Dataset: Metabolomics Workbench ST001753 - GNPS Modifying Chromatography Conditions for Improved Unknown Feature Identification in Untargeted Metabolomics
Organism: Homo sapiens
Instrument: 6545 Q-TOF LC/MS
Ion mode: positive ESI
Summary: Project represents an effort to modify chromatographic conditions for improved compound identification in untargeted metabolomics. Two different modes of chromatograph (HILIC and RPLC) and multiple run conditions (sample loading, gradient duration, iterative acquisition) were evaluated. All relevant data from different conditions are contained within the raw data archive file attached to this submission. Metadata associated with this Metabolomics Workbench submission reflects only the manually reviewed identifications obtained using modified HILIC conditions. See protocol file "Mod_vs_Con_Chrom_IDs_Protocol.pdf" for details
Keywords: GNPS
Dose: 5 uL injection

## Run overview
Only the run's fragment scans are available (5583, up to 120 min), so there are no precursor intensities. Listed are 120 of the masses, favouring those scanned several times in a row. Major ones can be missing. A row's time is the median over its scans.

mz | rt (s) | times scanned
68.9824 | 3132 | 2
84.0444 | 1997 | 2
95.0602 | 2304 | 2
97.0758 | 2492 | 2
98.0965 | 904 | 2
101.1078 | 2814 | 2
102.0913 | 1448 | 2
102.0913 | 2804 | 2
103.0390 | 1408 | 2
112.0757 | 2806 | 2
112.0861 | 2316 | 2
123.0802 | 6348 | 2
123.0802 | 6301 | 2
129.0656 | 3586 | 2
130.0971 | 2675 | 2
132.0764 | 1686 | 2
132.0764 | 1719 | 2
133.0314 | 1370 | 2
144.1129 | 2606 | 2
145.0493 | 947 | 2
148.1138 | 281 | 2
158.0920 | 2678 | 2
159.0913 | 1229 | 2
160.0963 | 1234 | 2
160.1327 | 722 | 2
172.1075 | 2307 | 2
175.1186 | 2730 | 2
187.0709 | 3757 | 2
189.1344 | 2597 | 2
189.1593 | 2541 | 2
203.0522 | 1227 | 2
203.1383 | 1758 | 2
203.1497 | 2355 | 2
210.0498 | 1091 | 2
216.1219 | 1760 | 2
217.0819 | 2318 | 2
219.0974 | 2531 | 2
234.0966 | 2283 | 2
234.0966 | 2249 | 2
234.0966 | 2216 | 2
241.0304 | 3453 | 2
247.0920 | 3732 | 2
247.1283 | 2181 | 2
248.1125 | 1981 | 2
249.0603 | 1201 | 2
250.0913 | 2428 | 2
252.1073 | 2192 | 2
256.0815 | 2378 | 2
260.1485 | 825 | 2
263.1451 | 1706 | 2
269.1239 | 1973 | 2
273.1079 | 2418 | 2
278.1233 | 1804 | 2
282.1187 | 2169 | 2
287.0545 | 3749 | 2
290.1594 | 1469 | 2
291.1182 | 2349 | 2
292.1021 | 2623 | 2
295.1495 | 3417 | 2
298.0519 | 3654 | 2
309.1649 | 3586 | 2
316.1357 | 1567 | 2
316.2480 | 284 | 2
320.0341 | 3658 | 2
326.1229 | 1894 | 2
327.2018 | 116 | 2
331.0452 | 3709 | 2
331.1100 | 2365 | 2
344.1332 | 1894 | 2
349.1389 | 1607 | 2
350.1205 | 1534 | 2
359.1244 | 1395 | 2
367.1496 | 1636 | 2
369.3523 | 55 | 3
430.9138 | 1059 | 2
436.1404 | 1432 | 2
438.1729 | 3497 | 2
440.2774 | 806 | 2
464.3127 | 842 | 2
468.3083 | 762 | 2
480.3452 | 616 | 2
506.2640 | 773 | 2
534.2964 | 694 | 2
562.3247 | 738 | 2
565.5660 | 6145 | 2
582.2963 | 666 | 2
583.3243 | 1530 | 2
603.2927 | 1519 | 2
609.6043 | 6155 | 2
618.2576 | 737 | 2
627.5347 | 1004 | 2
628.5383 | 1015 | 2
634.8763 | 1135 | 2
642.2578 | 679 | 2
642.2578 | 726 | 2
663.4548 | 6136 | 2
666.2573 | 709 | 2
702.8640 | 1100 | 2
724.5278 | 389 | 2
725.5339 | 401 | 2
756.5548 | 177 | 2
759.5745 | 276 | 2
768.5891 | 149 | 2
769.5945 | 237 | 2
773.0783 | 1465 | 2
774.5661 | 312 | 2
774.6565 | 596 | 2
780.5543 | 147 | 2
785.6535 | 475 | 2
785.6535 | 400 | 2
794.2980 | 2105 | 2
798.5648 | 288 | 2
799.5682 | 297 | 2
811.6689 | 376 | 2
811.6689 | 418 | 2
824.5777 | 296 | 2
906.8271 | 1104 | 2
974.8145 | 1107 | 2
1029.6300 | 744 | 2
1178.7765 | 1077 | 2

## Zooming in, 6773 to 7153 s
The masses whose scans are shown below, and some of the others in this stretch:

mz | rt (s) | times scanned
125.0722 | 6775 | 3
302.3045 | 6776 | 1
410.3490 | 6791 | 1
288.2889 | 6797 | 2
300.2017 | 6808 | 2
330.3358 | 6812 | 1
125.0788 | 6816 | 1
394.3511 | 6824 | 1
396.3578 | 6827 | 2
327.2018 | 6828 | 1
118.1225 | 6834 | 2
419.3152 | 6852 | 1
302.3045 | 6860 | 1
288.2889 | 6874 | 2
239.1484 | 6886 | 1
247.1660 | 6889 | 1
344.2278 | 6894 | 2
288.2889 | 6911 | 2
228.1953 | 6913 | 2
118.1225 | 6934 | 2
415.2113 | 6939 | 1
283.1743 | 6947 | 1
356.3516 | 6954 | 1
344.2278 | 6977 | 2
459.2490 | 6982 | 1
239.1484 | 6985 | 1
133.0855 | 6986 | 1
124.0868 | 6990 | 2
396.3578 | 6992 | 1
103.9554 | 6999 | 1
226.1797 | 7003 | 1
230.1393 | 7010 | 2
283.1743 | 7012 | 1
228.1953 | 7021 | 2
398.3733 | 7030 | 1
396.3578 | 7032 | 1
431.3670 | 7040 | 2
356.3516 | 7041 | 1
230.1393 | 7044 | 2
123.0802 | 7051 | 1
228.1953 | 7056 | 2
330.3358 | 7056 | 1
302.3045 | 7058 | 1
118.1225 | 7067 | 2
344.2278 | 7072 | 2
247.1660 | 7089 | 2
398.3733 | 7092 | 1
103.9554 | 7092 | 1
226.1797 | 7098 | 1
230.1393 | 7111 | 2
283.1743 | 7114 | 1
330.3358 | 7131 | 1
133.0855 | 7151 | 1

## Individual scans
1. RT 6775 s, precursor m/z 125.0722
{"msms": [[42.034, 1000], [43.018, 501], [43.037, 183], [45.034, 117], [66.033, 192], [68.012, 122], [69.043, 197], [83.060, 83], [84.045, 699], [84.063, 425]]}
Small ions: 84.045 C4H6NO+, 83.060 C4H7N2+, 66.033 C4H4N+, 45.034 C2H5O+, 43.018 C2H3O+, 42.034 C2H4N+. Often a marker: 84.045 (glutamate or glutamine fragment); isomers are possible.

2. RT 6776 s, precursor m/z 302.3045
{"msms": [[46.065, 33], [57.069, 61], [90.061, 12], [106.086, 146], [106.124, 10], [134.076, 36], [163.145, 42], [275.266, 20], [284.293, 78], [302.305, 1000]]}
The ion is C18H40NO2+.
Peak assignments:
46.065 C2H8N+
57.069 C4H9+
106.086 C4H12NO2+
302.305 C18H40NO2+ precursor

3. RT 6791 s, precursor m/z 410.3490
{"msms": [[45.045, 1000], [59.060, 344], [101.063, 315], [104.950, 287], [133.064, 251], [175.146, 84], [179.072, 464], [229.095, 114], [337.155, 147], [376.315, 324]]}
Small ions: 59.060 C2H7N2+.

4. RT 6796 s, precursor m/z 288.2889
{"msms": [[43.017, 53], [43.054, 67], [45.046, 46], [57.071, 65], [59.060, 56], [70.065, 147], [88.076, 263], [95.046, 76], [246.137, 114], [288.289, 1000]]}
C17H38NO2+; most likely C17H37NO2 as [M+H]+. No structure assigned.
Ranked candidates for C17H34O2 [M+NH4]+:
FA 17:0, CCCCCCCCCCCCCCCCC(=O)O (0.05)
Methyl hexadecanoate, CCCCCCCCCCCCCCCC(=O)OC (0.05)
none of these (0.90)
Peak assignments:
43.017 C2H3O+
43.054 C3H7+
70.065 C4H8N+
88.076 C4H10NO+
288.289 C17H38NO2+ precursor

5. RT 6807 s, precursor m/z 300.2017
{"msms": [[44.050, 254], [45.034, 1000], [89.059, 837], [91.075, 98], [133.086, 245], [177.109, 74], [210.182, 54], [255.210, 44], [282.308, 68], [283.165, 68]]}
The ion is C12H30NO7+.
Peak assignments:
45.034 C2H5O+
89.059 C4H9O2+
91.075 C4H11O2+
133.086 C6H13O3+

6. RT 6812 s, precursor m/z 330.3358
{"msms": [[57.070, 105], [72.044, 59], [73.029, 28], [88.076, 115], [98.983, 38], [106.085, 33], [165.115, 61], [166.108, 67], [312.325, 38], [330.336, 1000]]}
The ion is C20H44NO2+.
Ranked candidates:
2-[hexadecyl(2-hydroxyethyl)amino]ethanol, CCCCCCCCCCCCCCCCN(CCO)CCO as [M+H]+ (0.44)
eicosanoate, CCCCCCCCCCCCCCCCCCCC(=O)O as [M+NH4]+ (0.11)
none of these (0.45)
Peak assignments:
57.070 C4H9+
72.044 C3H6NO+
73.029 C3H5O2+
88.076 C4H10NO+
312.325 C20H42NO+ (H2O lost)
330.336 C20H44NO2+ precursor

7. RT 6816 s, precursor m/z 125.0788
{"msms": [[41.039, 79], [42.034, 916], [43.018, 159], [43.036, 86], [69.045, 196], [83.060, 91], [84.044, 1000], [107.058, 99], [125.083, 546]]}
Small ions: 42.034 C2H4N+.

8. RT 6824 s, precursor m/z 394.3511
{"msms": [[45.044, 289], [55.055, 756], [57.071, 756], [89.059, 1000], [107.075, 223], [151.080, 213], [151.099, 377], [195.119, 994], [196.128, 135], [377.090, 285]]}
C21H48NO5+; most likely C21H44O5 as [M+NH4]+. No structure assigned. Class: Organooxygen compounds. A better scan would help confirm this.
Ranked candidates for C21H44O5 [M+NH4]+:
2-[2-[2-(2-tridecoxyethoxy)ethoxy]ethoxy]ethanol, CCCCCCCCCCCCCOCCOCCOCCOCCO (0.12)
2-[2-[2-(2-tridecan-7-yloxyethoxy)ethoxy]ethoxy]ethanol, CCCCCCC(CCCCCC)OCCOCCOCCOCCO (0.06)
CCCCCCCCCCCC(C)OCCOCCOCCOCCO (in silico) (0.04)
none of these (0.78)
Peak assignments:
55.055 C4H7+
57.071 C4H9+

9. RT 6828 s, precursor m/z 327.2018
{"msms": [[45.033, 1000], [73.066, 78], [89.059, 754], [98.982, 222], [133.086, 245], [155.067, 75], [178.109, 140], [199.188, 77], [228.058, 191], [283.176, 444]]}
[M+H]+ of C14H30O8; probably heptaethylene glycol, OCCOCCOCCOCCOCCOCCOCCO or a near isomer. Class: Organooxygen compounds.
Ranked candidates for C14H30O8 [M+H]+:
heptaethylene glycol, OCCOCCOCCOCCOCCOCCOCCO (0.43)
none of these (0.57)
Peak assignments:
45.033 C2H5O+
73.066 C4H9O+
89.059 C4H9O2+
133.086 C6H13O3+
283.176 C12H27O7+ (C2H4O lost)

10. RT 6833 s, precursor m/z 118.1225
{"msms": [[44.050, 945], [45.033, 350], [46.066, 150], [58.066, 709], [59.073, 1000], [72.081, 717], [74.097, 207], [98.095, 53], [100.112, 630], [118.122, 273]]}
[M+H]+ of C6H15NO, probably N,N-Diethylethanolamine, CCN(CC)CCO. Class: Organonitrogen compounds.
Ranked candidates for C6H15NO [M+H]+:
N,N-Diethylethanolamine, CCN(CC)CCO (0.80)
none of these (0.20)
Peak assignments:
44.050 C2H6N+ (C4H10O lost)
45.033 C2H5O+ (C4H11N lost)
46.066 C2H8N+ (C4H8O lost)
58.066 C3H8N+ (C3H8O lost)
72.081 C4H10N+ (C2H6O lost)
74.097 C4H12N+ (C2H4O lost)
100.112 C6H14N+ (H2O lost)
118.122 C6H16NO+ precursor

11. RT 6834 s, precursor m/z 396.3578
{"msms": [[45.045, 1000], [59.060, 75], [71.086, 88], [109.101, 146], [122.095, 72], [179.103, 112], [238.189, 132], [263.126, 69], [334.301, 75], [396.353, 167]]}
Candidate ion formulas, none certain: C23H46N3O2+ 0.16. Small ions: 109.101 C8H13+, 59.060 C2H7N2+.

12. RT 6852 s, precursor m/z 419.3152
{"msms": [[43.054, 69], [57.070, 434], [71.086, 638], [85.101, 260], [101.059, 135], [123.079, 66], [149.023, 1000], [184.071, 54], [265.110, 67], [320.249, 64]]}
Formula only (level 4): C26H42O4, [M+H]+.
Peak assignments:
43.054 C3H7+
57.070 C4H9+
71.086 C5H11+
85.101 C6H13+
101.059 C5H9O2+
123.079 C8H11O+
149.023 C8H5O3+

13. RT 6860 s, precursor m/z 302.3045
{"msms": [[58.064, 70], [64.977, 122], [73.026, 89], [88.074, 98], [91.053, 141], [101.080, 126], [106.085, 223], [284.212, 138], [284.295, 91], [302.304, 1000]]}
The ion is C18H40NO2+.

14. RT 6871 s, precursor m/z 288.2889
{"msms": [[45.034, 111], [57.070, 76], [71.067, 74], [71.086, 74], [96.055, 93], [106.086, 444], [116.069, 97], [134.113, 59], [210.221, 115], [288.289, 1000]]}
The ion is C17H38NO2+.
Peak assignments:
45.034 C2H5O+
57.070 C4H9+
71.086 C5H11+
106.086 C4H12NO2+
210.221 C14H28N+
288.289 C17H38NO2+ precursor

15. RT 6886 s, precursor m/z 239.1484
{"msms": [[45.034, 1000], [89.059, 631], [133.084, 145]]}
[M+H]+ of C10H22O6; probably pentaethylene glycol, OCCOCCOCCOCCOCCO or a near isomer. Class: Organooxygen compounds.
Ranked candidates for C10H22O6 [M+H]+:
pentaethylene glycol, OCCOCCOCCOCCOCCO (0.33)
none of these (0.67)
Peak assignments:
45.034 C2H5O+
89.059 C4H9O2+

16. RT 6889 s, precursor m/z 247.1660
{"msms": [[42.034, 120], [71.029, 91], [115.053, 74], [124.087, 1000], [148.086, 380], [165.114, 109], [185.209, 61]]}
Ion formula probably C12H19N6+.
Peak assignments:
42.034 C2H4N+
124.087 C6H10N3+
148.086 C8H10N3+ (C4H9N3 lost)
165.114 C8H13N4+ (C4H6N2 lost)

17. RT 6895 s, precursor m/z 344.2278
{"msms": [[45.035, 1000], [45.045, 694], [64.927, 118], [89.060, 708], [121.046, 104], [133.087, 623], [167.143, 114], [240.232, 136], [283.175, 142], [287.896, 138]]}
The ion is C14H34NO8+. A better scan would help confirm this.

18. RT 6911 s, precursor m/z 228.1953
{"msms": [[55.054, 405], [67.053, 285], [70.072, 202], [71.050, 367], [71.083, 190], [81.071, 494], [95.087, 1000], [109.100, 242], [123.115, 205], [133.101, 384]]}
The ion is C13H26NO2+. A better scan would help confirm this.

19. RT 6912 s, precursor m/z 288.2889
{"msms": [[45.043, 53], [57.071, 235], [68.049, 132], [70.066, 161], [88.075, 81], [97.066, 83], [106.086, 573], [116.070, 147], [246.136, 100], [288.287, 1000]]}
Candidate ion formulas, none certain: C17H38NO2+ 0.73. If C17H38NO2+: peaks explained: 106.086 C4H12NO2+, 70.066 C4H8N+, 68.049 C4H6N+, 57.071 C4H9+.

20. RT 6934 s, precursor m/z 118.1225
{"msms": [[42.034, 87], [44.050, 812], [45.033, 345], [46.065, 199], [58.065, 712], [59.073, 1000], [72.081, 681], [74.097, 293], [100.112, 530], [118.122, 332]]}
[M+H]+ of C6H15NO, probably N,N-Diethylethanolamine, CCN(CC)CCO. Class: Organonitrogen compounds.
Ranked candidates for C6H15NO [M+H]+:
N,N-Diethylethanolamine, CCN(CC)CCO (0.80)
none of these (0.20)
Peak assignments:
42.034 C2H4N+
44.050 C2H6N+ (C4H10O lost)
45.033 C2H5O+ (C4H11N lost)
46.065 C2H8N+ (C4H8O lost)
58.065 C3H8N+ (C3H8O lost)
72.081 C4H10N+ (C2H6O lost)
74.097 C4H12N+ (C2H4O lost)
100.112 C6H14N+ (H2O lost)
118.122 C6H16NO+ precursor

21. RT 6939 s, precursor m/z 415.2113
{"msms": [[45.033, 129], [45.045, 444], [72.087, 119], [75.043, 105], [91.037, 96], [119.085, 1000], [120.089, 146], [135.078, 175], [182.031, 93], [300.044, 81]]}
C24H31O6+; most likely C24H30O6 as [M+H]+. No structure assigned.
Peak assignments:
45.033 C2H5O+
75.043 C3H7O2+
119.085 C9H11+

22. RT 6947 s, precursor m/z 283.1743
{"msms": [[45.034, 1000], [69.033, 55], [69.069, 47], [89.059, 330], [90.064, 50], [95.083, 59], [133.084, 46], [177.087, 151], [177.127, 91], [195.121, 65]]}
Ion formula probably C12H27O7+. Another ion of the same compound would help confirm this.
Peak assignments:
45.034 C2H5O+
69.033 C4H5O+
69.069 C5H9+
89.059 C4H9O2+

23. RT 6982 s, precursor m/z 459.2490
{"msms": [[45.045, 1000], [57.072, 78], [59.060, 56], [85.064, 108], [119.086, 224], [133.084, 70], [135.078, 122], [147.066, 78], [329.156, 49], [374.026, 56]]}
Small ions: 119.086 C9H11+, 59.060 C2H7N2+.

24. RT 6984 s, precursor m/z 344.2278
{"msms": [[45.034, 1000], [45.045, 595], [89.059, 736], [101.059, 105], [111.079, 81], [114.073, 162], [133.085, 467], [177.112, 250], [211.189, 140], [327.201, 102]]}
The ion is C14H34NO8+. Another ion of the same compound would help confirm this.

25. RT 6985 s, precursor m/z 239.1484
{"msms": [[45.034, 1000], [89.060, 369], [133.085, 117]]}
[M+H]+ of C10H22O6; probably pentaethylene glycol, OCCOCCOCCOCCOCCO or a near isomer. Class: Organooxygen compounds.
Ranked candidates for C10H22O6 [M+H]+:
pentaethylene glycol, OCCOCCOCCOCCOCCO (0.33)
none of these (0.67)
Peak assignments:
45.034 C2H5O+
89.060 C4H9O2+
133.085 C6H13O3+

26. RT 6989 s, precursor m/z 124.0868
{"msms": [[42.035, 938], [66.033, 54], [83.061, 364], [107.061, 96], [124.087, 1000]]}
The ion is C6H10N3+. A better scan would help confirm this.

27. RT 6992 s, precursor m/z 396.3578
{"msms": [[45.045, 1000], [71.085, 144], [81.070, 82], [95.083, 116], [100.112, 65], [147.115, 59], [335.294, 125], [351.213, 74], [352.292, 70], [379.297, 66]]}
Candidate ion formulas, none certain: C23H46N3O2+ 0.49. Small ions: 100.112 C6H14N+, 81.070 C6H9+, 71.085 C5H11+.

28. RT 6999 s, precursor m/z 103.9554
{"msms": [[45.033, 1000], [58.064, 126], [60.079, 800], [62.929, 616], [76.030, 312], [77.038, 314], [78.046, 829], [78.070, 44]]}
Unknown.

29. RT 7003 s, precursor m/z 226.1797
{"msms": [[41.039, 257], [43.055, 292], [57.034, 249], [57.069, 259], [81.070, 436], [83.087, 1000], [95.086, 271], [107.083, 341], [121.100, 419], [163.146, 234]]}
Ion formula probably C13H24NO2+.

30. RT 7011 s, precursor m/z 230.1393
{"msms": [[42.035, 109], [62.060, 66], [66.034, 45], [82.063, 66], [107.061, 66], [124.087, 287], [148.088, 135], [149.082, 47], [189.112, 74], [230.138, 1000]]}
Small ions: 66.034 C4H4N+, 62.060 C2H8NO+.

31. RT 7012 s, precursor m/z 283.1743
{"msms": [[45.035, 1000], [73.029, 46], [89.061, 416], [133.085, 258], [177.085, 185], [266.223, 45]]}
Ion formula probably C12H27O7+. Another ion of the same compound would help confirm this.

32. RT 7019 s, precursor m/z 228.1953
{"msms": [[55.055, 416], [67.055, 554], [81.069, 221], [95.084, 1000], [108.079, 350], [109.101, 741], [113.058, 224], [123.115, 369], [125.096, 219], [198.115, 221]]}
The ion is C13H26NO2+.

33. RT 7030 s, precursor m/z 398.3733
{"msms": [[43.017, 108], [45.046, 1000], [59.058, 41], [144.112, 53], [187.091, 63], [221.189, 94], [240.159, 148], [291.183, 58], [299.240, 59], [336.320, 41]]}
Candidate ion formulas, none certain: C23H48N3O2+ 0.08.

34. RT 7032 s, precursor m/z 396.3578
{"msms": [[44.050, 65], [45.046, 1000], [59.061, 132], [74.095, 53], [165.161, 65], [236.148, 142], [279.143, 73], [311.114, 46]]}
Candidate ion formulas, none certain: C23H46N3O2+ 0.24. Small ions: 44.050 C2H6N+.

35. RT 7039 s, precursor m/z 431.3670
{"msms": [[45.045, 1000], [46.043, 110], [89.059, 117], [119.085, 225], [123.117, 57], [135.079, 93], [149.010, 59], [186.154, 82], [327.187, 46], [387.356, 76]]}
Small ions: 123.117 C9H15+, 119.085 C9H11+, 89.059 C4H9O2+.

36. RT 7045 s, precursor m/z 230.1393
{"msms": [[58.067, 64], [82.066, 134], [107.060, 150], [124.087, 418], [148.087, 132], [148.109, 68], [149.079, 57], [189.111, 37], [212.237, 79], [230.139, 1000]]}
The ion is C12H16N5+. Class: Diazines. A better scan would help confirm this.
Peak assignments:
107.060 C6H7N2+
124.087 C6H10N3+
148.087 C8H10N3+ (C4H6N2 lost)
230.139 C12H16N5+ precursor

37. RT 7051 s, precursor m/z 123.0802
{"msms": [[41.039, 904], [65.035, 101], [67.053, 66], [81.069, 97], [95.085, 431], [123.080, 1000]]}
The ion is C8H11O+.
Peak assignments:
41.039 C3H5+ (C5H6O lost)
81.069 C6H9+ (C2H2O lost)
95.085 C7H11+ (CO lost)
123.080 C8H11O+ precursor

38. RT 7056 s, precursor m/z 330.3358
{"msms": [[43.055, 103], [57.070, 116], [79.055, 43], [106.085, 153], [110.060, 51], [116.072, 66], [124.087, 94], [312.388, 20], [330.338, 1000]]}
Ion formula probably C20H44NO2+.

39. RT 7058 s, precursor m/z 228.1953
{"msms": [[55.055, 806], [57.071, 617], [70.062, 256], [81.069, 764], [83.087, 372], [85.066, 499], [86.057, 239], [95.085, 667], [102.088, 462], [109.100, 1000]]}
The ion is C13H26NO2+. A better scan would help confirm this.

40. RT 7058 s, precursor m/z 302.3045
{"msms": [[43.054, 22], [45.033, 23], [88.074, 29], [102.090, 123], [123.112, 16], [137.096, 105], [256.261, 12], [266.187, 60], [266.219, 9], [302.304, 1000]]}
Ion formula probably C18H40NO2+.

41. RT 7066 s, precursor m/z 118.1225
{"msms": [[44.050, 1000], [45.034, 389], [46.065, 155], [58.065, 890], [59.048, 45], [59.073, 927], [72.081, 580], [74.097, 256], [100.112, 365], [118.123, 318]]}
[M+H]+ of C6H15NO, probably N,N-Diethylethanolamine, CCN(CC)CCO. Class: Organonitrogen compounds.
Ranked candidates for C6H15NO [M+H]+:
N,N-Diethylethanolamine, CCN(CC)CCO (0.80)
none of these (0.20)
Peak assignments:
44.050 C2H6N+ (C4H10O lost)
46.065 C2H8N+ (C4H8O lost)
58.065 C3H8N+ (C3H8O lost)
72.081 C4H10N+ (C2H6O lost)
74.097 C4H12N+ (C2H4O lost)
100.112 C6H14N+ (H2O lost)
118.123 C6H16NO+ precursor

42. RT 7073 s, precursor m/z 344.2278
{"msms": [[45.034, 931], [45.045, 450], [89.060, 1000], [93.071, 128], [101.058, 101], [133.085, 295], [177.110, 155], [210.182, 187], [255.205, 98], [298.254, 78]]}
Ion formula probably C14H34NO8+. Another ion of the same compound would help confirm this.
Peak assignments:
45.034 C2H5O+
89.060 C4H9O2+
133.085 C6H13O3+

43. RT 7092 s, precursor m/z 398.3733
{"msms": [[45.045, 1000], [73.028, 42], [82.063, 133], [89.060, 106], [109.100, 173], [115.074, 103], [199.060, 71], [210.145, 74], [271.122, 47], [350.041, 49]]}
Candidate ion formulas, none certain: C23H48N3O2+ 0.31. Small ions: 89.060 C4H9O2+.

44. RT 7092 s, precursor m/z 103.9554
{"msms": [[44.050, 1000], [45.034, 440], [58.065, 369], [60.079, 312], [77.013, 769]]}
Not annotated.

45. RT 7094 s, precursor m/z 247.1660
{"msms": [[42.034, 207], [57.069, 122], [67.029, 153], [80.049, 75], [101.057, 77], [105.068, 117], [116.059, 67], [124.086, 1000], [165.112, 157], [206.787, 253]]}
The ion is C12H19N6+.
Peak assignments:
42.034 C2H4N+
57.069 C4H9+
67.029 C3H3N2+
80.049 C5H6N+
124.086 C6H10N3+
165.112 C8H13N4+ (C4H6N2 lost)

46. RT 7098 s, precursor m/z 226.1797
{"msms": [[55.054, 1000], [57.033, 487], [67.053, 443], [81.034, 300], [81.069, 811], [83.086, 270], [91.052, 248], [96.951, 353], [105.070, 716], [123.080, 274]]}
Ion formula probably C13H24NO2+.
Peak assignments:
55.054 C4H7+
57.033 C3H5O+
67.053 C5H7+
81.069 C6H9+
83.086 C6H11+
105.070 C8H9+
123.080 C8H11O+

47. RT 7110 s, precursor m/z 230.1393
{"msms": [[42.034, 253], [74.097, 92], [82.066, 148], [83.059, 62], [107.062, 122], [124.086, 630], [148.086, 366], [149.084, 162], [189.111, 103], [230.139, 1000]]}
The ion is C12H16N5+. Class: Diazines. A better scan would help confirm this.
Peak assignments:
42.034 C2H4N+
74.097 C4H12N+
124.086 C6H10N3+
148.086 C8H10N3+ (C4H6N2 lost)
230.139 C12H16N5+ precursor

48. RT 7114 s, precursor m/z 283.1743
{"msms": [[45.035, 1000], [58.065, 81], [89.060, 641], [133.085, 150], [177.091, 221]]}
Ion formula probably C12H27O7+. Another ion of the same compound would help confirm this.

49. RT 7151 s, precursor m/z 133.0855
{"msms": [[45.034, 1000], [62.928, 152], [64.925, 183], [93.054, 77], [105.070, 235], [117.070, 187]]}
The ion is C6H13O3+. Possibly formed in the source.
Peak assignments:
45.034 C2H5O+ (C4H8O2 lost)
93.054 C3H9O3+ (C3H4 lost)

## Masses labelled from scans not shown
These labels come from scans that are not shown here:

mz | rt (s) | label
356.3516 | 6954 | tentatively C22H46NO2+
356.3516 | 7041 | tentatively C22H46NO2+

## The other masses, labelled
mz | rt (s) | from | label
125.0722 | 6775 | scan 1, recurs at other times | unknown (perhaps background, or a peak's tail)
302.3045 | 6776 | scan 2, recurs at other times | C18H40NO2+ (perhaps background, or a peak's tail)
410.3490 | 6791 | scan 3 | unknown
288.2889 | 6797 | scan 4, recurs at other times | probably C17H37NO2 [M+H]+ (perhaps background, or a peak's tail)
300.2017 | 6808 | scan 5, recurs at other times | C12H30NO7+ (perhaps background, or a peak's tail)
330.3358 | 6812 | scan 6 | C20H44NO2+
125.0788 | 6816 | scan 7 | unknown
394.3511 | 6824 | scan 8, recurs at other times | probably C21H44O5 [M+NH4]+ (perhaps background, or a peak's tail)
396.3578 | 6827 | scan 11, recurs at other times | unknown (perhaps background, or a peak's tail)
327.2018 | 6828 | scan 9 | likely heptaethylene glycol or an isomer, C14H30O8 [M+H]+, usually a lab contaminant
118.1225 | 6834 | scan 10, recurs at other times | likely N,N-Diethylethanolamine, C6H15NO [M+H]+, usually a lab contaminant (perhaps background, or a peak's tail)
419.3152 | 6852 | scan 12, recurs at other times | probably C26H42O4 [M+H]+ (perhaps background, or a peak's tail)
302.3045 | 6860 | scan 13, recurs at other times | probably C18H40NO2+ (perhaps background, or a peak's tail)
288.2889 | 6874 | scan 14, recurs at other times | C17H38NO2+ (perhaps background, or a peak's tail)
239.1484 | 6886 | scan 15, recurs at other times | likely pentaethylene glycol or an isomer, C10H22O6 [M+H]+, usually a lab contaminant (perhaps background, or a peak's tail)
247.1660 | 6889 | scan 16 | tentatively C12H19N6+
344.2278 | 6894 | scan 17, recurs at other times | probably C14H34NO8+ (perhaps background, or a peak's tail)
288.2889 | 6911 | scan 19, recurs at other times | unknown (perhaps background, or a peak's tail)
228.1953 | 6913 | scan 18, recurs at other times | probably C13H26NO2+ (perhaps background, or a peak's tail)
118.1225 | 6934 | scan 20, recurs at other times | likely N,N-Diethylethanolamine, C6H15NO [M+H]+, usually a lab contaminant (perhaps background, or a peak's tail)
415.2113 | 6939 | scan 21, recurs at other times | probably C24H30O6 [M+H]+ (perhaps background, or a peak's tail)
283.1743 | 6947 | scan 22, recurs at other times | tentatively C12H27O7+ (perhaps background, or a peak's tail)
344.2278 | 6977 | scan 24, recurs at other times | probably C14H34NO8+ (perhaps background, or a peak's tail)
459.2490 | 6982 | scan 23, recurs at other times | unknown (perhaps background, or a peak's tail)
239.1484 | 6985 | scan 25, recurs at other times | likely pentaethylene glycol or an isomer, C10H22O6 [M+H]+, usually a lab contaminant (perhaps background, or a peak's tail)
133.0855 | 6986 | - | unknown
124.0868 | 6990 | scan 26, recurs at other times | probably C6H10N3+ (perhaps background, or a peak's tail)
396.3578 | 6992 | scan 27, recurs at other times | unknown (perhaps background, or a peak's tail)
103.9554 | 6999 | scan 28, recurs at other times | unknown (perhaps background, or a peak's tail)
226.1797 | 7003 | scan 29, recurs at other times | tentatively C13H24NO2+ (perhaps background, or a peak's tail)
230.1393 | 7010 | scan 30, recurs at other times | unknown (perhaps background, or a peak's tail)
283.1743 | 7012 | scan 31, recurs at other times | tentatively C12H27O7+ (perhaps background, or a peak's tail)
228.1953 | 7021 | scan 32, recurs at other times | probably C13H26NO2+ (perhaps background, or a peak's tail)
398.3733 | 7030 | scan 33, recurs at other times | unknown (perhaps background, or a peak's tail)
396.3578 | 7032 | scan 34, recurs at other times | unknown (perhaps background, or a peak's tail)
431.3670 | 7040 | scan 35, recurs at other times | unknown (perhaps background, or a peak's tail)
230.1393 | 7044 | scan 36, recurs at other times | probably C12H16N5+ (perhaps background, or a peak's tail)
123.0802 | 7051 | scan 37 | C8H11O+
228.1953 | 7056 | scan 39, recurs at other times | probably C13H26NO2+ (perhaps background, or a peak's tail)
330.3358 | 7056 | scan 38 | tentatively C20H44NO2+
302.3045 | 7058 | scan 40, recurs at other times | tentatively C18H40NO2+ (perhaps background, or a peak's tail)
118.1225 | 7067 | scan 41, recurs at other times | likely N,N-Diethylethanolamine, C6H15NO [M+H]+, usually a lab contaminant (perhaps background, or a peak's tail)
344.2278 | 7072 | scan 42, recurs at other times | tentatively C14H34NO8+ (perhaps background, or a peak's tail)
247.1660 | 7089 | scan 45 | C12H19N6+
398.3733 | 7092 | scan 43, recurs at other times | unknown (perhaps background, or a peak's tail)
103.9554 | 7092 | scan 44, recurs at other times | unknown (perhaps background, or a peak's tail)
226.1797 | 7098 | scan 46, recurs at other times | tentatively C13H24NO2+ (perhaps background, or a peak's tail)
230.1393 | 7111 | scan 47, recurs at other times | probably C12H16N5+ (perhaps background, or a peak's tail)
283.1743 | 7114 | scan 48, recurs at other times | tentatively C12H27O7+ (perhaps background, or a peak's tail)
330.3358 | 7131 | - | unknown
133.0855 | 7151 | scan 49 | C6H13O3+